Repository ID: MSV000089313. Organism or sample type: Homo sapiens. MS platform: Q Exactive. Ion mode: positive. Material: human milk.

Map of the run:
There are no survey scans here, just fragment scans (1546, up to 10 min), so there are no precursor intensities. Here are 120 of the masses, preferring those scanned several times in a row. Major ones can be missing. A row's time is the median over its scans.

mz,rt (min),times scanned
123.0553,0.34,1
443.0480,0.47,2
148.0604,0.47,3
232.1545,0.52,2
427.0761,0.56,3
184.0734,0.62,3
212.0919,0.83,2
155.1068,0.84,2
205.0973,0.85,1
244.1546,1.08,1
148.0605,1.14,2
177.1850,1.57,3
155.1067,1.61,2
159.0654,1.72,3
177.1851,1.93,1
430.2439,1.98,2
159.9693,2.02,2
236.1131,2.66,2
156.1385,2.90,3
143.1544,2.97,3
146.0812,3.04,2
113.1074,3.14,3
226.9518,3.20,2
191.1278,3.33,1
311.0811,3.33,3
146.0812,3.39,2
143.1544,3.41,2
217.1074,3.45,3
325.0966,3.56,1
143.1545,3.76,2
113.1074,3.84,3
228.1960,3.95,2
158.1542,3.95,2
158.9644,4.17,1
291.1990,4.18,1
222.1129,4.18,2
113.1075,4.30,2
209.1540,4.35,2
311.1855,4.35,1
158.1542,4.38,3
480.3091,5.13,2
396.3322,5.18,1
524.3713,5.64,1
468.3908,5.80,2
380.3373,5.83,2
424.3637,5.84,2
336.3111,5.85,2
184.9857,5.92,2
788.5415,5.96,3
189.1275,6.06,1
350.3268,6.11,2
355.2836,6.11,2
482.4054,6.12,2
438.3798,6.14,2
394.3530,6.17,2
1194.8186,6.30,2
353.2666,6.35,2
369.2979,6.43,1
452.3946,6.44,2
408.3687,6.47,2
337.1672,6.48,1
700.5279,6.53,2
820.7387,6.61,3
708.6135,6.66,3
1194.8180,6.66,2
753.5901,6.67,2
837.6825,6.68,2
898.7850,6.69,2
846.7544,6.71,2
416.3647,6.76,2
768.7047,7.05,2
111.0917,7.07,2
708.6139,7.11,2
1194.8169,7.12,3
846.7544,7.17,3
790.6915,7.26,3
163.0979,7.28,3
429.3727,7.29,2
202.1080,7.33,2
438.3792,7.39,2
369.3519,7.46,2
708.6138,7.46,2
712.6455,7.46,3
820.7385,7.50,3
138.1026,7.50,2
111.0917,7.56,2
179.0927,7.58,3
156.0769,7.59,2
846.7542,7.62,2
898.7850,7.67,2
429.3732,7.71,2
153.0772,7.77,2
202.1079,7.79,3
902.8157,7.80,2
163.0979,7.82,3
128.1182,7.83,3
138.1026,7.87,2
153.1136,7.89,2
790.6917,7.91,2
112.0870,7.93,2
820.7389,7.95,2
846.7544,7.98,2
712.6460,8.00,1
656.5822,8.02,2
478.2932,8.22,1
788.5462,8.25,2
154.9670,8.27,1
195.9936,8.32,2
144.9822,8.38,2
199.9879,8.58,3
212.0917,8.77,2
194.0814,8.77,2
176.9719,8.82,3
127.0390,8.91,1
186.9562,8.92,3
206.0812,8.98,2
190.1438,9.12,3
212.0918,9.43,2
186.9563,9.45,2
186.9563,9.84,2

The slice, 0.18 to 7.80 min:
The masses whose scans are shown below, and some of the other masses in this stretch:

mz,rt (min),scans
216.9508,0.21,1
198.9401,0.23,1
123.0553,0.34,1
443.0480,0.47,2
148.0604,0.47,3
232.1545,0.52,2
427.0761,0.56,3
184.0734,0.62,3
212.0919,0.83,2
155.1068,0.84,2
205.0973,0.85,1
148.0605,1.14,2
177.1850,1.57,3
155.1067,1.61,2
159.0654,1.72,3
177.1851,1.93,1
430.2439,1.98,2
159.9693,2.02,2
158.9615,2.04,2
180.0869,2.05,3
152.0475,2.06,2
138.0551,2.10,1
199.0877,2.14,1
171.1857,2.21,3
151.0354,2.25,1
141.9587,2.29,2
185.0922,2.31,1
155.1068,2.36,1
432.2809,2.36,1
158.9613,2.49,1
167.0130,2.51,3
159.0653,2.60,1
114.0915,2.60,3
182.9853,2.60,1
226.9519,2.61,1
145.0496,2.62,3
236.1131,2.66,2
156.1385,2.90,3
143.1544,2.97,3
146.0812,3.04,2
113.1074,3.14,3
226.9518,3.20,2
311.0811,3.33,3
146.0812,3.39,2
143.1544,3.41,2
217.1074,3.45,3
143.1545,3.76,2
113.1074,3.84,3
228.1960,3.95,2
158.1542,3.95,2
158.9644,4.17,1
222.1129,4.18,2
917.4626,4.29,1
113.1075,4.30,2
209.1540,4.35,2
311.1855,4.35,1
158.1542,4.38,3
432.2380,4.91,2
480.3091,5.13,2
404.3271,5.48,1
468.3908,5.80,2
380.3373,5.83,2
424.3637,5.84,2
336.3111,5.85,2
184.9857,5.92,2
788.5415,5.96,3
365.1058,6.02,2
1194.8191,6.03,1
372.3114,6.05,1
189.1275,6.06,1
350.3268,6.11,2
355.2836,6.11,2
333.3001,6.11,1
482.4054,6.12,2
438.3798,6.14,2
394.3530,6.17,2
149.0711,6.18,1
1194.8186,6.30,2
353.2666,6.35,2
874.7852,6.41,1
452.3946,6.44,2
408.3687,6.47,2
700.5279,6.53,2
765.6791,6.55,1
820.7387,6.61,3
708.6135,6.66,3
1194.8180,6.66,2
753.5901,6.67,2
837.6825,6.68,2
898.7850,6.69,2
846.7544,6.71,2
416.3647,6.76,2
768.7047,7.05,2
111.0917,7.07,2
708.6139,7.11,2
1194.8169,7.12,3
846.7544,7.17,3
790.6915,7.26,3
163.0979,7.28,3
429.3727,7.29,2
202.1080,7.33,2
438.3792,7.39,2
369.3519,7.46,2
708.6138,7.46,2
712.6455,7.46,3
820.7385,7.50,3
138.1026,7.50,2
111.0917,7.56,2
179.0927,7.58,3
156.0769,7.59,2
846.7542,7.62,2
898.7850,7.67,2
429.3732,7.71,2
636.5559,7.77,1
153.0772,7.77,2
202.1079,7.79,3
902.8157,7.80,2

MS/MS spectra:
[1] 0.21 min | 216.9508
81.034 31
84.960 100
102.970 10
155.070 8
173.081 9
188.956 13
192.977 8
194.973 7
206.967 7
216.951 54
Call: Neutral losses: CO to 188.956. Formula: undetermined. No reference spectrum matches.

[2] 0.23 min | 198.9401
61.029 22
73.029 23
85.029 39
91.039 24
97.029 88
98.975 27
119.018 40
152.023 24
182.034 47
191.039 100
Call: Formula: undetermined. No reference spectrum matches.

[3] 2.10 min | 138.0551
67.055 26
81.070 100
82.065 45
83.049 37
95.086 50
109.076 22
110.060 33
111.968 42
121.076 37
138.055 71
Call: Composition C7H8NO2+; not identified further.

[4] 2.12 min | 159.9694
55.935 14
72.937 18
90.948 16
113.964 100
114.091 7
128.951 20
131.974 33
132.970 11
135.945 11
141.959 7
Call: Reads as inorganic or metal-containing ion. Confidence 0.80.

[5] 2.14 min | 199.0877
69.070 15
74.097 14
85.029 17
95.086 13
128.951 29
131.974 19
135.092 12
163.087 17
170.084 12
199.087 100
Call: By mass alone: 135.092 C8H11N2+, 95.086 C7H11+, 69.070 C5H9+. Formula: undetermined. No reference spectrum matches.

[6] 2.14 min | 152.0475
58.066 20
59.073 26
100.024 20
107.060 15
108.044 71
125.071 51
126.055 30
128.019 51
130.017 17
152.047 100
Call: By mass alone: 108.044 C6H6NO+, 58.066 C3H8N+. Formula: undetermined. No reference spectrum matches.

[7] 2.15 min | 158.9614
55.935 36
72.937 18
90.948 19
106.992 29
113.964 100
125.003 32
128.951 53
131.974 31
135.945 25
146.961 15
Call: Reads as salt cluster ion. Confidence 0.80.

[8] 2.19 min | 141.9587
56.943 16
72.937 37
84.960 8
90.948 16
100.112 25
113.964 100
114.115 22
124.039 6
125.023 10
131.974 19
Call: Reads as inorganic or metal-containing ion. Confidence 0.80.

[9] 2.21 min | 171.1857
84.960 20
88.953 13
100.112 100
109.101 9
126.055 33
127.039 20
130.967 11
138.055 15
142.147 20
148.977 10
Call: Likely formula C10H22N2 ([M+H]+, ion C10H23N2+). Confidence 0.89.
Annotated peaks:
  100.112 C6H14N+ (loss of C4H9N)

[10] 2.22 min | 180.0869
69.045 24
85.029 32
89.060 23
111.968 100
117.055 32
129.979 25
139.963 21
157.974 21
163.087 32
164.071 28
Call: Best ion formula, uncertain: C6H14NO5+. Some main peaks are unassigned, so the spectrum may be mixed.

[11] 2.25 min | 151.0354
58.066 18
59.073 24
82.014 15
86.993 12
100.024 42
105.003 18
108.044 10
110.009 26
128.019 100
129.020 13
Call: Likely magnesium adduct ion: MgC5H7N2O2+. A better scan would help confirm this. Confidence 0.77.

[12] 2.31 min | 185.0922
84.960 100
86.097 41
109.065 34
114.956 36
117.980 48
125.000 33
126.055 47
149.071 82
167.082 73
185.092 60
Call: Composition C8H13N2O3+; not identified further. Confidence 0.97.
Chance of each structure for C8H12N2O3 [M+H]+:
  0.22 4-pyrazin-2-ylbutane-1,2,3-triol, OCC(O)C(O)Cc1cnccn1
  0.06 3-[3-(hydroxymethyl)pyrazin-2-yl]propane-1,2-diol, OCc1nccnc1CC(O)CO
  0.72 other
Annotated peaks:
  185.092 C8H13N2O3+ precursor
  167.082 C8H11N2O2+ (loss of H2O)
  149.071 C8H9N2O+ (loss of 2 H2O)
  126.055 C6H8NO2+ (loss of C2H5NO)
  109.065 C7H9O+ (loss of CH4N2O2)
  86.097 C5H12N+ (loss of C3HNO3)

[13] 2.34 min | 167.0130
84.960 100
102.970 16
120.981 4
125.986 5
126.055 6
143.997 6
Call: Likely calcium adduct ion: CaC5H7N2O2+. Confidence 0.65.

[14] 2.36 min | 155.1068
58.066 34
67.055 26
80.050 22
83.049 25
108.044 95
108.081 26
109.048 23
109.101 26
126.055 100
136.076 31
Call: Likely formula C9H14O2 ([M+H]+, ion C9H15O2+). Some main peaks are unassigned, so the spectrum may be mixed.

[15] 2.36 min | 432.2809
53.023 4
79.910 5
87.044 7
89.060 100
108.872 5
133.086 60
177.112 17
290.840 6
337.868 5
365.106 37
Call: Likely Nonaethylene glycol, OCCOCCOCCOCCOCCOCCOCCOCCOCCO (C18H38O10, [M+NH4]+). Confidence 0.76. Class: Organooxygen compounds.
Chance of each structure for C18H38O10 [M+NH4]+:
  0.76 Nonaethylene glycol, OCCOCCOCCOCCOCCOCCOCCOCCOCCO
  0.24 other
Annotated peaks:
  177.112 C8H17O4+ (piece *CCOCCOCCOCCO)
  133.086 C6H13O3+ (piece *CCOCCOCCO)
  89.060 C4H9O2+ (piece *CCOCCO)
  87.044 C4H7O2+

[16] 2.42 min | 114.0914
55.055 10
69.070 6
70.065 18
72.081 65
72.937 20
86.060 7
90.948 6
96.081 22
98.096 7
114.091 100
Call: Likely formula C6H11NO ([M+H]+, ion C6H12NO+). Confidence 0.87.
Chance of each structure for C6H11NO [M+H]+:
  0.08 3-iminohexan-2-one, CCCC(=N)C(C)=O
  0.05 2-Acetylpyrrolidine, CC(=O)C1CCCN1
  0.03 5-iminohexan-2-one, CC(=N)CCC(C)=O
  0.84 other
Annotated peaks:
  114.091 C6H12NO+ precursor
  96.081 C6H10N+ (loss of H2O)
  86.060 C4H8NO+ (loss of C2H4)
  72.081 C4H10N+ (loss of C2H2O)
  70.065 C4H8N+ (loss of C2H4O)
  69.070 C5H9+ (loss of CH3NO)
  55.055 C4H7+ (loss of C2H5NO)

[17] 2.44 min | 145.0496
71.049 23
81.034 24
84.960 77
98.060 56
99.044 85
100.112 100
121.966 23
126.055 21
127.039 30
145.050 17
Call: Composition C6H9O4+; not identified further. A better scan would help confirm this. Some main peaks are unassigned, so the spectrum may be mixed.

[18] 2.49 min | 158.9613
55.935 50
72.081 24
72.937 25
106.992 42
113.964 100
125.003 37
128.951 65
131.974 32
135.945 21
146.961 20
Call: Reads as salt cluster ion. Confidence 0.80.

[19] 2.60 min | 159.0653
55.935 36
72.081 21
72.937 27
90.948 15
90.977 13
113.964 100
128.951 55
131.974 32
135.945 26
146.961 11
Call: Composition C7H11O4+; not identified further. Possibly formed in the source. Some main peaks are unassigned, so the spectrum may be mixed.

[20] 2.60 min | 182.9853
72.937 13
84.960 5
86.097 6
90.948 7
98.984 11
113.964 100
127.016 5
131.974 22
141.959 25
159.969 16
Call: Reads as inorganic or metal-containing ion. Confidence 0.80.

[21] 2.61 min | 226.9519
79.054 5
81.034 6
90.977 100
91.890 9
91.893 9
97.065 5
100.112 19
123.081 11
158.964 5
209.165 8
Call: Reads as salt cluster ion. Confidence 0.97.

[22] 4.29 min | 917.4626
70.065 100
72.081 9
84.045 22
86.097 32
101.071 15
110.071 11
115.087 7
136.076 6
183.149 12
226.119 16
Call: By mass alone: 136.076 C8H10NO+, 115.087 C5H11N2O+, 110.071 C5H8N3+, 101.071 C4H9N2O+, 86.097 C5H12N+, 84.045 C4H6NO+, 72.081 C4H10N+, 70.065 C4H8N+. Possible markers: 86.097 (leucine or isoleucine immonium), 84.045 (glutamate or glutamine fragment), 70.065 (proline immonium). Formula: undetermined. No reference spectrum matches.

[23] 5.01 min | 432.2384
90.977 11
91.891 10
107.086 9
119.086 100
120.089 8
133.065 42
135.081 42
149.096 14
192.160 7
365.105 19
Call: Best ion formula, uncertain: C24H34NO6+. Confidence 0.80.
Annotated peaks:
  192.160 C9H22NO3+
  149.096 C10H13O+
  135.081 C9H11O+
  133.065 C9H9O+
  119.086 C9H11+
  107.086 C8H11+

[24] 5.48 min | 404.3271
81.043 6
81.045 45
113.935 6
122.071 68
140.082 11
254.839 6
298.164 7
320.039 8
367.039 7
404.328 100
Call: By mass alone: 140.082 C6H10N3O+, 122.071 C6H8N3+, 81.045 C4H5N2+. Tentative formulas, best first: C24H42N3O2+, score 0.45. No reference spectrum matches.

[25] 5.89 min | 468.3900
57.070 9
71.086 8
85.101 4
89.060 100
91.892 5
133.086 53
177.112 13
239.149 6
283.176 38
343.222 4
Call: Likely formula C24H50O7 ([M+NH4]+, ion C24H54NO7+). Confidence 0.88. Class: Organooxygen compounds.
Chance of each structure for C24H50O7 [M+NH4]+:
  0.15 Hexaethylene glycol monododecyl ether, CCCCCCCCCCCCOCCOCCOCCOCCOCCOCCO
  0.05 CCCCCCCCCCC(C)OCCOCCOCCOCCOCCOCCO (in silico)
  0.04 CCCCCCCC(CCCC)OCCOCCOCCOCCOCCOCCO
  0.76 other
Annotated peaks:
  283.176 C12H27O7+
  239.149 C10H23O6+
  85.101 C6H13+
  71.086 C5H11+
  57.070 C4H9+

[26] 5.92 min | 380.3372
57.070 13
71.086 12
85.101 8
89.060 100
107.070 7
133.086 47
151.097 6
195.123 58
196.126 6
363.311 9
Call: Tentatively 3,6,9,12-Tetraoxatetracosan-1-ol, CCCCCCCCCCCCOCCOCCOCCOCCO or a related isomer (C20H42O5, [M+NH4]+). Confidence 0.69.
Annotated peaks:
  363.311 C20H43O5+ (loss of NH3)
  195.123 C8H19O5+
  151.097 C6H15O4+
  107.070 C4H11O3+
  85.101 C6H13+
  71.086 C5H11+
  57.070 C4H9+

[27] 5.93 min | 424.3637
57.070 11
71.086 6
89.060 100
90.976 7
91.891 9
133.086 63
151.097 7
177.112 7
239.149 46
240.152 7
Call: [M+NH4]+ of C22H46O6; probably Laureth-5, CCCCCCCCCCCCOCCOCCOCCOCCOCCO or a near isomer. Confidence 0.76. Class: Organooxygen compounds.
Chance of each structure for C22H46O6 [M+NH4]+:
  0.48 Laureth-5, CCCCCCCCCCCCOCCOCCOCCOCCOCCO
  0.17 CCCCCCCCCCC(C)OCCOCCOCCOCCOCCO
  0.09 CCCCCCCCCC(CC)OCCOCCOCCOCCOCCO
  0.04 CCCCCCCC(CCCC)OCCOCCOCCOCCOCCO
  0.22 other
Annotated peaks:
  239.149 C10H23O6+
  151.097 C6H15O4+
  71.086 C5H11+
  57.070 C4H9+

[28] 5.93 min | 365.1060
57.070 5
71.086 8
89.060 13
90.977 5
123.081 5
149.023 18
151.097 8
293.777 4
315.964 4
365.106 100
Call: By mass alone: 151.097 C6H15O4+, 123.081 C8H11O+, 89.060 C4H9O2+, 71.086 C5H11+, 57.070 C4H9+. Possible markers: 89.060 (polyethylene glycol unit). Tentative formulas, best first: C12H22NaO11+, score 0.47; C18H21O6S+, score 0.18; C15H23N2NaO3PS+, score 0.08. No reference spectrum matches.

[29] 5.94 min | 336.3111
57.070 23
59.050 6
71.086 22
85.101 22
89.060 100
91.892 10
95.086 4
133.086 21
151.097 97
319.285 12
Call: Tentatively Triethylene Glycol Monododecyl Ether, CCCCCCCCCCCCOCCOCCOCCO or a related isomer (C18H38O4, [M+NH4]+). Confidence 0.69. Class: Organooxygen compounds.
Annotated peaks:
  319.285 C18H39O4+ (loss of NH3)
  151.097 C6H15O4+
  95.086 C7H11+
  85.101 C6H13+
  71.086 C5H11+
  59.050 C3H7O+
  57.070 C4H9+

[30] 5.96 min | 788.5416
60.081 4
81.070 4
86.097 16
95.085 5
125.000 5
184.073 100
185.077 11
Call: Probably PS 36:2, C42H78NO10P, as [M+H]+. Confidence 0.86.
Annotated peaks:
  184.073 C5H15NO4P+
  125.000 C2H6O4P+
  95.085 C7H11+
  86.097 C5H12N+

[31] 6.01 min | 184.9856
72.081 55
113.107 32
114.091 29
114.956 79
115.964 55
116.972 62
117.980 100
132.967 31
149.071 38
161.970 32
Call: Reads as inorganic or metal-containing ion. A better scan would help confirm this. Confidence 0.78.

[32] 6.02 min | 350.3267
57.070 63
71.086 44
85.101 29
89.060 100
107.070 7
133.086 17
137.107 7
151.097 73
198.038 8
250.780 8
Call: Tentatively 2-[2-(2-tridecoxyethoxy)ethoxy]ethanol, CCCCCCCCCCCCCOCCOCCOCCO or a related isomer (C19H40O4, [M+NH4]+). Confidence 0.57.
Annotated peaks:
  151.097 C6H15O4+
  107.070 C4H11O3+
  85.101 C6H13+
  71.086 C5H11+
  57.070 C4H9+

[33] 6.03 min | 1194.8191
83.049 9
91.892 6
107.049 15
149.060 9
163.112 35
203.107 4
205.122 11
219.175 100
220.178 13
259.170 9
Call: Likely Antioxidant 1010, CC(C)(C)c1cc(CCC(=O)OCC(COC(=O)CCc2cc(C(C)(C)C)c(O)c(C(C)(C)C)c2)(COC(=O)CCc2cc(C(C)(C)C)c(O)c(C(C)(C)C)c2)COC(=O)CCc2cc(C(C)(C)C)c(O)c(C(C)(C)C)c2)cc(C(C)(C)C)c1O (C73H108O12, [M+NH4]+). Confidence 0.71.
Chance of each structure for C73H108O12 [M+NH4]+:
  0.71 Antioxidant 1010, CC(C)(C)c1cc(CCC(=O)OCC(COC(=O)CCc2cc(C(C)(C)C)c(O)c(C(C)(C)C)c2)(COC(=O)CCc2cc(C(C)(C)C)c(O)c(C(C)(C)C)c2)COC(=O)CCc2cc(C(C)(C)C)c(O)c(C(C)(C)C)c2)cc(C(C)(C)C)c1O
  0.29 other
Annotated peaks:
  259.170 C17H23O2+
  219.175 C15H23O+ (piece *Cc1cc(C(C)(C)C)c(O)c(C(C)(C)C)c1)
  205.122 C13H17O2+
  203.107 C13H15O2+
  163.112 C11H15O+
  149.060 C9H9O2+
  107.049 C7H7O+ hydroxybenzyl
  83.049 C5H7O+

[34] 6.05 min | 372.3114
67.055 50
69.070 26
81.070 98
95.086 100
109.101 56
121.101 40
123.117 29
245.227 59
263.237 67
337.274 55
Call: Tentative: MG 18:2 (C21H38O4, [M+NH4]+).
Annotated peaks:
  337.274 C21H37O3+ (loss of H2O + NH3)
  263.237 C18H31O+
  245.227 C18H29+
  123.117 C9H15+
  121.101 C9H13+
  109.101 C8H13+
  95.086 C7H11+
  81.070 C6H9+

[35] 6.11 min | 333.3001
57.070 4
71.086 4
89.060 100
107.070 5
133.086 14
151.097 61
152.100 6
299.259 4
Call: Appears at about the same time as scan 32, and together they fit one molecule, C19H40O4, as [M+NH4]+ there and [M+H]+ here. Tentatively 2-[2-(2-tridecoxyethoxy)ethoxy]ethanol, CCCCCCCCCCCCCOCCOCCOCCO or a related isomer (C19H40O4, [M+H]+). Confidence 0.70. Class: Organooxygen compounds.
Annotated peaks:
  299.259 C18H35O3+
  151.097 C6H15O4+
  107.070 C4H11O3+
  71.086 C5H11+

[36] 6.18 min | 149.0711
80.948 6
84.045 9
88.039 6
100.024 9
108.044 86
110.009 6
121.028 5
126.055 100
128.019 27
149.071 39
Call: Composition C8H9N2O+; not identified further.

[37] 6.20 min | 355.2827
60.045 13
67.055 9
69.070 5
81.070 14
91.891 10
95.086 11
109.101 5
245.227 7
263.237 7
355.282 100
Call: Appears at about the same time as scan 34, and the two masses fit one molecule, C21H38O4, as [M+NH4]+ there and [M+H]+ here. Going by this scan only: By mass alone: 109.101 C8H13+, 95.086 C7H11+, 81.070 C6H9+, 69.070 C5H9+, 67.055 C5H7+, 60.045 C2H6NO+. Formula: undetermined. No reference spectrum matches.

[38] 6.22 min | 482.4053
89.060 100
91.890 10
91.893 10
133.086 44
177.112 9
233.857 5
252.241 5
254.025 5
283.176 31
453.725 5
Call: Likely formula C25H52O7 ([M+NH4]+, ion C25H56NO7+). Confidence 0.90. Class: Organooxygen compounds.
Chance of each structure for C25H52O7 [M+NH4]+:
  0.28 CCCCCCCCCCCCCOCCOCCOCCOCCOCCOCCO
  0.06 CCCCCCCCCCCC(C)OCCOCCOCCOCCOCCOCCO (in silico)
  0.66 other
Annotated peaks:
  283.176 C12H27O7+

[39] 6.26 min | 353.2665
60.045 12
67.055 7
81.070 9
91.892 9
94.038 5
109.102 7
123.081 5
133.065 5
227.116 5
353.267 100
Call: Composition C19H38NaO4+; not identified further. Possibly formed in the source.

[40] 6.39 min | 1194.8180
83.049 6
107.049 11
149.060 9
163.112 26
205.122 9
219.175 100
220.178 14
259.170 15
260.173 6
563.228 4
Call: Likely Antioxidant 1010, CC(C)(C)c1cc(CCC(=O)OCC(COC(=O)CCc2cc(C(C)(C)C)c(O)c(C(C)(C)C)c2)(COC(=O)CCc2cc(C(C)(C)C)c(O)c(C(C)(C)C)c2)COC(=O)CCc2cc(C(C)(C)C)c(O)c(C(C)(C)C)c2)cc(C(C)(C)C)c1O (C73H108O12, [M+NH4]+). Confidence 0.73.
Chance of each structure for C73H108O12 [M+NH4]+:
  0.73 Antioxidant 1010, CC(C)(C)c1cc(CCC(=O)OCC(COC(=O)CCc2cc(C(C)(C)C)c(O)c(C(C)(C)C)c2)(COC(=O)CCc2cc(C(C)(C)C)c(O)c(C(C)(C)C)c2)COC(=O)CCc2cc(C(C)(C)C)c(O)c(C(C)(C)C)c2)cc(C(C)(C)C)c1O
  0.27 other
Annotated peaks:
  259.170 C17H23O2+
  219.175 C15H23O+ (piece *Cc1cc(C(C)(C)C)c(O)c(C(C)(C)C)c1)
  205.122 C13H17O2+
  163.112 C11H15O+
  149.060 C9H9O2+
  107.049 C7H7O+ hydroxybenzyl
  83.049 C5H7O+

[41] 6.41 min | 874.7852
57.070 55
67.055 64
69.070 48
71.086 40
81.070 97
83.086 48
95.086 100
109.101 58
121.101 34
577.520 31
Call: Best ion formula, uncertain: C55H104NO6+.
Annotated peaks:
  577.520 C37H69O4+
  121.101 C9H13+
  109.101 C8H13+
  95.086 C7H11+
  83.086 C6H11+
  81.070 C6H9+
  71.086 C5H11+
  69.070 C5H9+
  67.055 C5H7+
  57.070 C4H9+

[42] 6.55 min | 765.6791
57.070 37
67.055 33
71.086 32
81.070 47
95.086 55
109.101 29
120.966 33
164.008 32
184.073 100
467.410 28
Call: By mass alone: 109.101 C8H13+, 95.086 C7H11+, 81.070 C6H9+, 71.086 C5H11+, 67.055 C5H7+, 57.070 C4H9+. Formula: undetermined. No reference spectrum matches.

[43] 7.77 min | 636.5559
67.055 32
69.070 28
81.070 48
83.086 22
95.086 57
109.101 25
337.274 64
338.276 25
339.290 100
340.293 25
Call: Likely formula C39H70O5 ([M+NH4]+, ion C39H74NO5+). Confidence 0.97. Class: Glycerolipids.
Annotated peaks:
  339.290 C21H39O3+
  337.274 C21H37O3+
  109.101 C8H13+
  95.086 C7H11+
  83.086 C6H11+
  81.070 C6H9+
  69.070 C5H9+
  67.055 C5H7+

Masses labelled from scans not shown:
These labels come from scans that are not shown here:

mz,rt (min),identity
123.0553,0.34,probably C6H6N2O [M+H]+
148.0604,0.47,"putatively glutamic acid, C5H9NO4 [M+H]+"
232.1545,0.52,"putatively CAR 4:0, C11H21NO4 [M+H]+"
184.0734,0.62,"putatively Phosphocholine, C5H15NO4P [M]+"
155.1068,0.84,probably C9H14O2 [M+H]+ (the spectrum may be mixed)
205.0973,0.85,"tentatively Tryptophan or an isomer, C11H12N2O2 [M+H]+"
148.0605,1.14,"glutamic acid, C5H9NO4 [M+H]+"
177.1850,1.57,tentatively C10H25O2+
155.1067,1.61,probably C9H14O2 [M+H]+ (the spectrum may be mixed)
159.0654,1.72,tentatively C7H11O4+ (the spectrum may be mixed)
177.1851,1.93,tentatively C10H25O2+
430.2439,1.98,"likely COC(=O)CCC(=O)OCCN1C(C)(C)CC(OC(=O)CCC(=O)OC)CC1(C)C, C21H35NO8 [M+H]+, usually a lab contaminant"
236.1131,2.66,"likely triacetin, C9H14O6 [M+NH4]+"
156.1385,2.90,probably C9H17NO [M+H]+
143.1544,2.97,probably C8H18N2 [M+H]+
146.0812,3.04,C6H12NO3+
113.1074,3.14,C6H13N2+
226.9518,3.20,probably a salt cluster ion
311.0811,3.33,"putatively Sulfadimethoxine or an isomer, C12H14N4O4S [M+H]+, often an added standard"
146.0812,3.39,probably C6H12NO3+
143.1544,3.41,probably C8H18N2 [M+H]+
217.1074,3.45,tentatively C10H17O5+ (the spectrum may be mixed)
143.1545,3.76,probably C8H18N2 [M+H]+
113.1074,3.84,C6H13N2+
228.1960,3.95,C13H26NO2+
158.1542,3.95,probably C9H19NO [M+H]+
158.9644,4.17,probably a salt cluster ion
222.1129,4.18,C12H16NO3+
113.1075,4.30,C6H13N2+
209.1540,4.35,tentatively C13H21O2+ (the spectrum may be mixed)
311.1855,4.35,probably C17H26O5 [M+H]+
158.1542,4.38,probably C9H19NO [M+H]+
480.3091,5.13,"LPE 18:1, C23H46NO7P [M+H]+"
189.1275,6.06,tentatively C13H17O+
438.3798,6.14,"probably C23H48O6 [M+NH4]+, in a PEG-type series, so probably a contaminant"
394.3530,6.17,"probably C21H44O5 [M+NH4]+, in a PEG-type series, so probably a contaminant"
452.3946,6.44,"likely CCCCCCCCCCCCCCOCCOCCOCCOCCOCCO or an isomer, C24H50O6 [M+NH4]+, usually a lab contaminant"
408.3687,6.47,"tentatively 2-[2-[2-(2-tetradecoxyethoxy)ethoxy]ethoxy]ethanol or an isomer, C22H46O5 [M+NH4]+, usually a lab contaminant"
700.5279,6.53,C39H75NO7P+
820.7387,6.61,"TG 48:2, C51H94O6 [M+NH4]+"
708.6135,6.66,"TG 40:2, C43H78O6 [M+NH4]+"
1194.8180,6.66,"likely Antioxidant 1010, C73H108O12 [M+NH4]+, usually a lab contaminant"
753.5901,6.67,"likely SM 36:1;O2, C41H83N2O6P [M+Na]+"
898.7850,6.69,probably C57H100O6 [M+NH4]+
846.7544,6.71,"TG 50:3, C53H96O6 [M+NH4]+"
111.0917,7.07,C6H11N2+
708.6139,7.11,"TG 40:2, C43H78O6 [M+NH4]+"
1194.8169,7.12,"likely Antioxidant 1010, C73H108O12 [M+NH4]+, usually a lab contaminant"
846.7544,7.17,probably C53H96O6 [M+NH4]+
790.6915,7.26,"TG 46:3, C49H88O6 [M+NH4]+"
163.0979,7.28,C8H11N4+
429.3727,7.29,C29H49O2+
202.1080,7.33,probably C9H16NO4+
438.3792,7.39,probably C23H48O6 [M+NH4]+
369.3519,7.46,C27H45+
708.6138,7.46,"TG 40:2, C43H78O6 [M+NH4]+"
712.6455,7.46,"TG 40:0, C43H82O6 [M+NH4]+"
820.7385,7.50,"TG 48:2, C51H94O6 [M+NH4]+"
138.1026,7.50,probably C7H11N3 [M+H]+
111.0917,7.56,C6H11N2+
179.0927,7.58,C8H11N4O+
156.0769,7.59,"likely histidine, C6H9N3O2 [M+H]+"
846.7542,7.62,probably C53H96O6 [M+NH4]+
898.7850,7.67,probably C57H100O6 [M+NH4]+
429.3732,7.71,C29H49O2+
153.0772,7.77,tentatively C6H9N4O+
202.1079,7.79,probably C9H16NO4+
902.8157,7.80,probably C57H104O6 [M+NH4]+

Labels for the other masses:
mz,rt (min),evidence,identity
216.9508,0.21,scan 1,not assigned
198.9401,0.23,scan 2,not assigned
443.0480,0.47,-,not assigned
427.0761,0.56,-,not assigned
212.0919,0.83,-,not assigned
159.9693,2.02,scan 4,probably an inorganic or metal-containing ion
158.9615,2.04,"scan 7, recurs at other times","probably a salt cluster ion (perhaps background, or a peak's tail)"
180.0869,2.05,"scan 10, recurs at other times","tentatively C6H14NO5+ (the spectrum may be mixed) (perhaps background, or a peak's tail)"
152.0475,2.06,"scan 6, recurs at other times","not assigned (perhaps background, or a peak's tail)"
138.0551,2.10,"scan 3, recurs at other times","probably C7H8NO2+ (perhaps background, or a peak's tail)"
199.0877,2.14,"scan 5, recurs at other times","not assigned (perhaps background, or a peak's tail)"
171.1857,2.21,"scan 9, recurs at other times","probably C10H22N2 [M+H]+ (perhaps background, or a peak's tail)"
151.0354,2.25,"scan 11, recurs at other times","probably a magnesium adduct ion (perhaps background, or a peak's tail)"
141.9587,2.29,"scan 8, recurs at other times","probably an inorganic or metal-containing ion (perhaps background, or a peak's tail)"
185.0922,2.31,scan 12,C8H13N2O3+
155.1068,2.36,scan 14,probably C9H14O2 [M+H]+ (the spectrum may be mixed)
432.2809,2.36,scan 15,"likely Nonaethylene glycol, C18H38O10 [M+NH4]+, usually a lab contaminant"
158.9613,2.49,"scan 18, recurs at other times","probably a salt cluster ion (perhaps background, or a peak's tail)"
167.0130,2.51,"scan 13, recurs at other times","probably a calcium adduct ion (perhaps background, or a peak's tail)"
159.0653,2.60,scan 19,probably C7H11O4+ (the spectrum may be mixed)
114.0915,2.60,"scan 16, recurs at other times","probably C6H11NO [M+H]+ (perhaps background, or a peak's tail)"
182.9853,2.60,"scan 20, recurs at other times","probably an inorganic or metal-containing ion (perhaps background, or a peak's tail)"
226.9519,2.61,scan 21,probably a salt cluster ion
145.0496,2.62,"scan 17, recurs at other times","probably C6H9O4+ (the spectrum may be mixed) (perhaps background, or a peak's tail)"
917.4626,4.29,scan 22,not assigned
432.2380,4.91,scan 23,tentatively C24H34NO6+
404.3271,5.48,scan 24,not assigned
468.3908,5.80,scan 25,"probably C24H50O7 [M+NH4]+, in a PEG-type series, so probably a contaminant"
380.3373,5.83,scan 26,"tentatively 3,6,9,12-Tetraoxatetracosan-1-ol or an isomer, C20H42O5 [M+NH4]+, usually a lab contaminant"
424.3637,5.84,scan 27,"likely Laureth-5 or an isomer, C22H46O6 [M+NH4]+, usually a lab contaminant"
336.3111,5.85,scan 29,"tentatively Triethylene Glycol Monododecyl Ether or an isomer, C18H38O4 [M+NH4]+, usually a lab contaminant"
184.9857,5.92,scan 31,probably an inorganic or metal-containing ion
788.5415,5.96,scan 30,"likely PS 36:2, C42H78NO10P [M+H]+"
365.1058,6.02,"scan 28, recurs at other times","not assigned (perhaps background, or a peak's tail)"
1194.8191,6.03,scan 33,"likely Antioxidant 1010, C73H108O12 [M+NH4]+, usually a lab contaminant"
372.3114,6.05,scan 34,"tentatively MG 18:2 or an isomer, C21H38O4 [M+NH4]+"
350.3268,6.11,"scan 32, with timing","probably [M+NH4]+ of the molecule that gives 333.3001 (tentatively 2-[2-(2-tridecoxyethoxy)ethoxy]ethanol or an isomer), usually a lab contaminant"
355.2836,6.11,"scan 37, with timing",probably [M+H]+ of the molecule that gives 372.3114 (tentatively MG 18:2 or an isomer)
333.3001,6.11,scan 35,"tentatively 2-[2-(2-tridecoxyethoxy)ethoxy]ethanol or an isomer, C19H40O4 [M+H]+, usually a lab contaminant"
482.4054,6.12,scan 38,"probably C25H52O7 [M+NH4]+, in a PEG-type series, so probably a contaminant"
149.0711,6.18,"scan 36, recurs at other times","probably C8H9N2O+ (perhaps background, or a peak's tail)"
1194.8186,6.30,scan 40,"likely Antioxidant 1010, C73H108O12 [M+NH4]+, usually a lab contaminant"
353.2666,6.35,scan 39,probably C19H38NaO4+
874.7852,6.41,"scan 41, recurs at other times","tentatively C55H104NO6+ (perhaps background, or a peak's tail)"
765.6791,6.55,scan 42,not assigned
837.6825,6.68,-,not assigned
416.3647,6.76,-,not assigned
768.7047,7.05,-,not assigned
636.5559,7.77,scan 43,probably C39H70O5 [M+NH4]+

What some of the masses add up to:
- At 6.05 min, 2 masses probably come from one molecule, tentatively MG 18:2 or an isomer (C21H38O4): 372.3114 [M+NH4]+ and 355.2836 [M+H]+.
- At 6.11 min, 2 masses probably come from one molecule, tentatively 2-[2-(2-tridecoxyethoxy)ethoxy]ethanol or an isomer (C19H40O4), usually a lab contaminant: 333.3001 [M+H]+ and 350.3268 [M+NH4]+.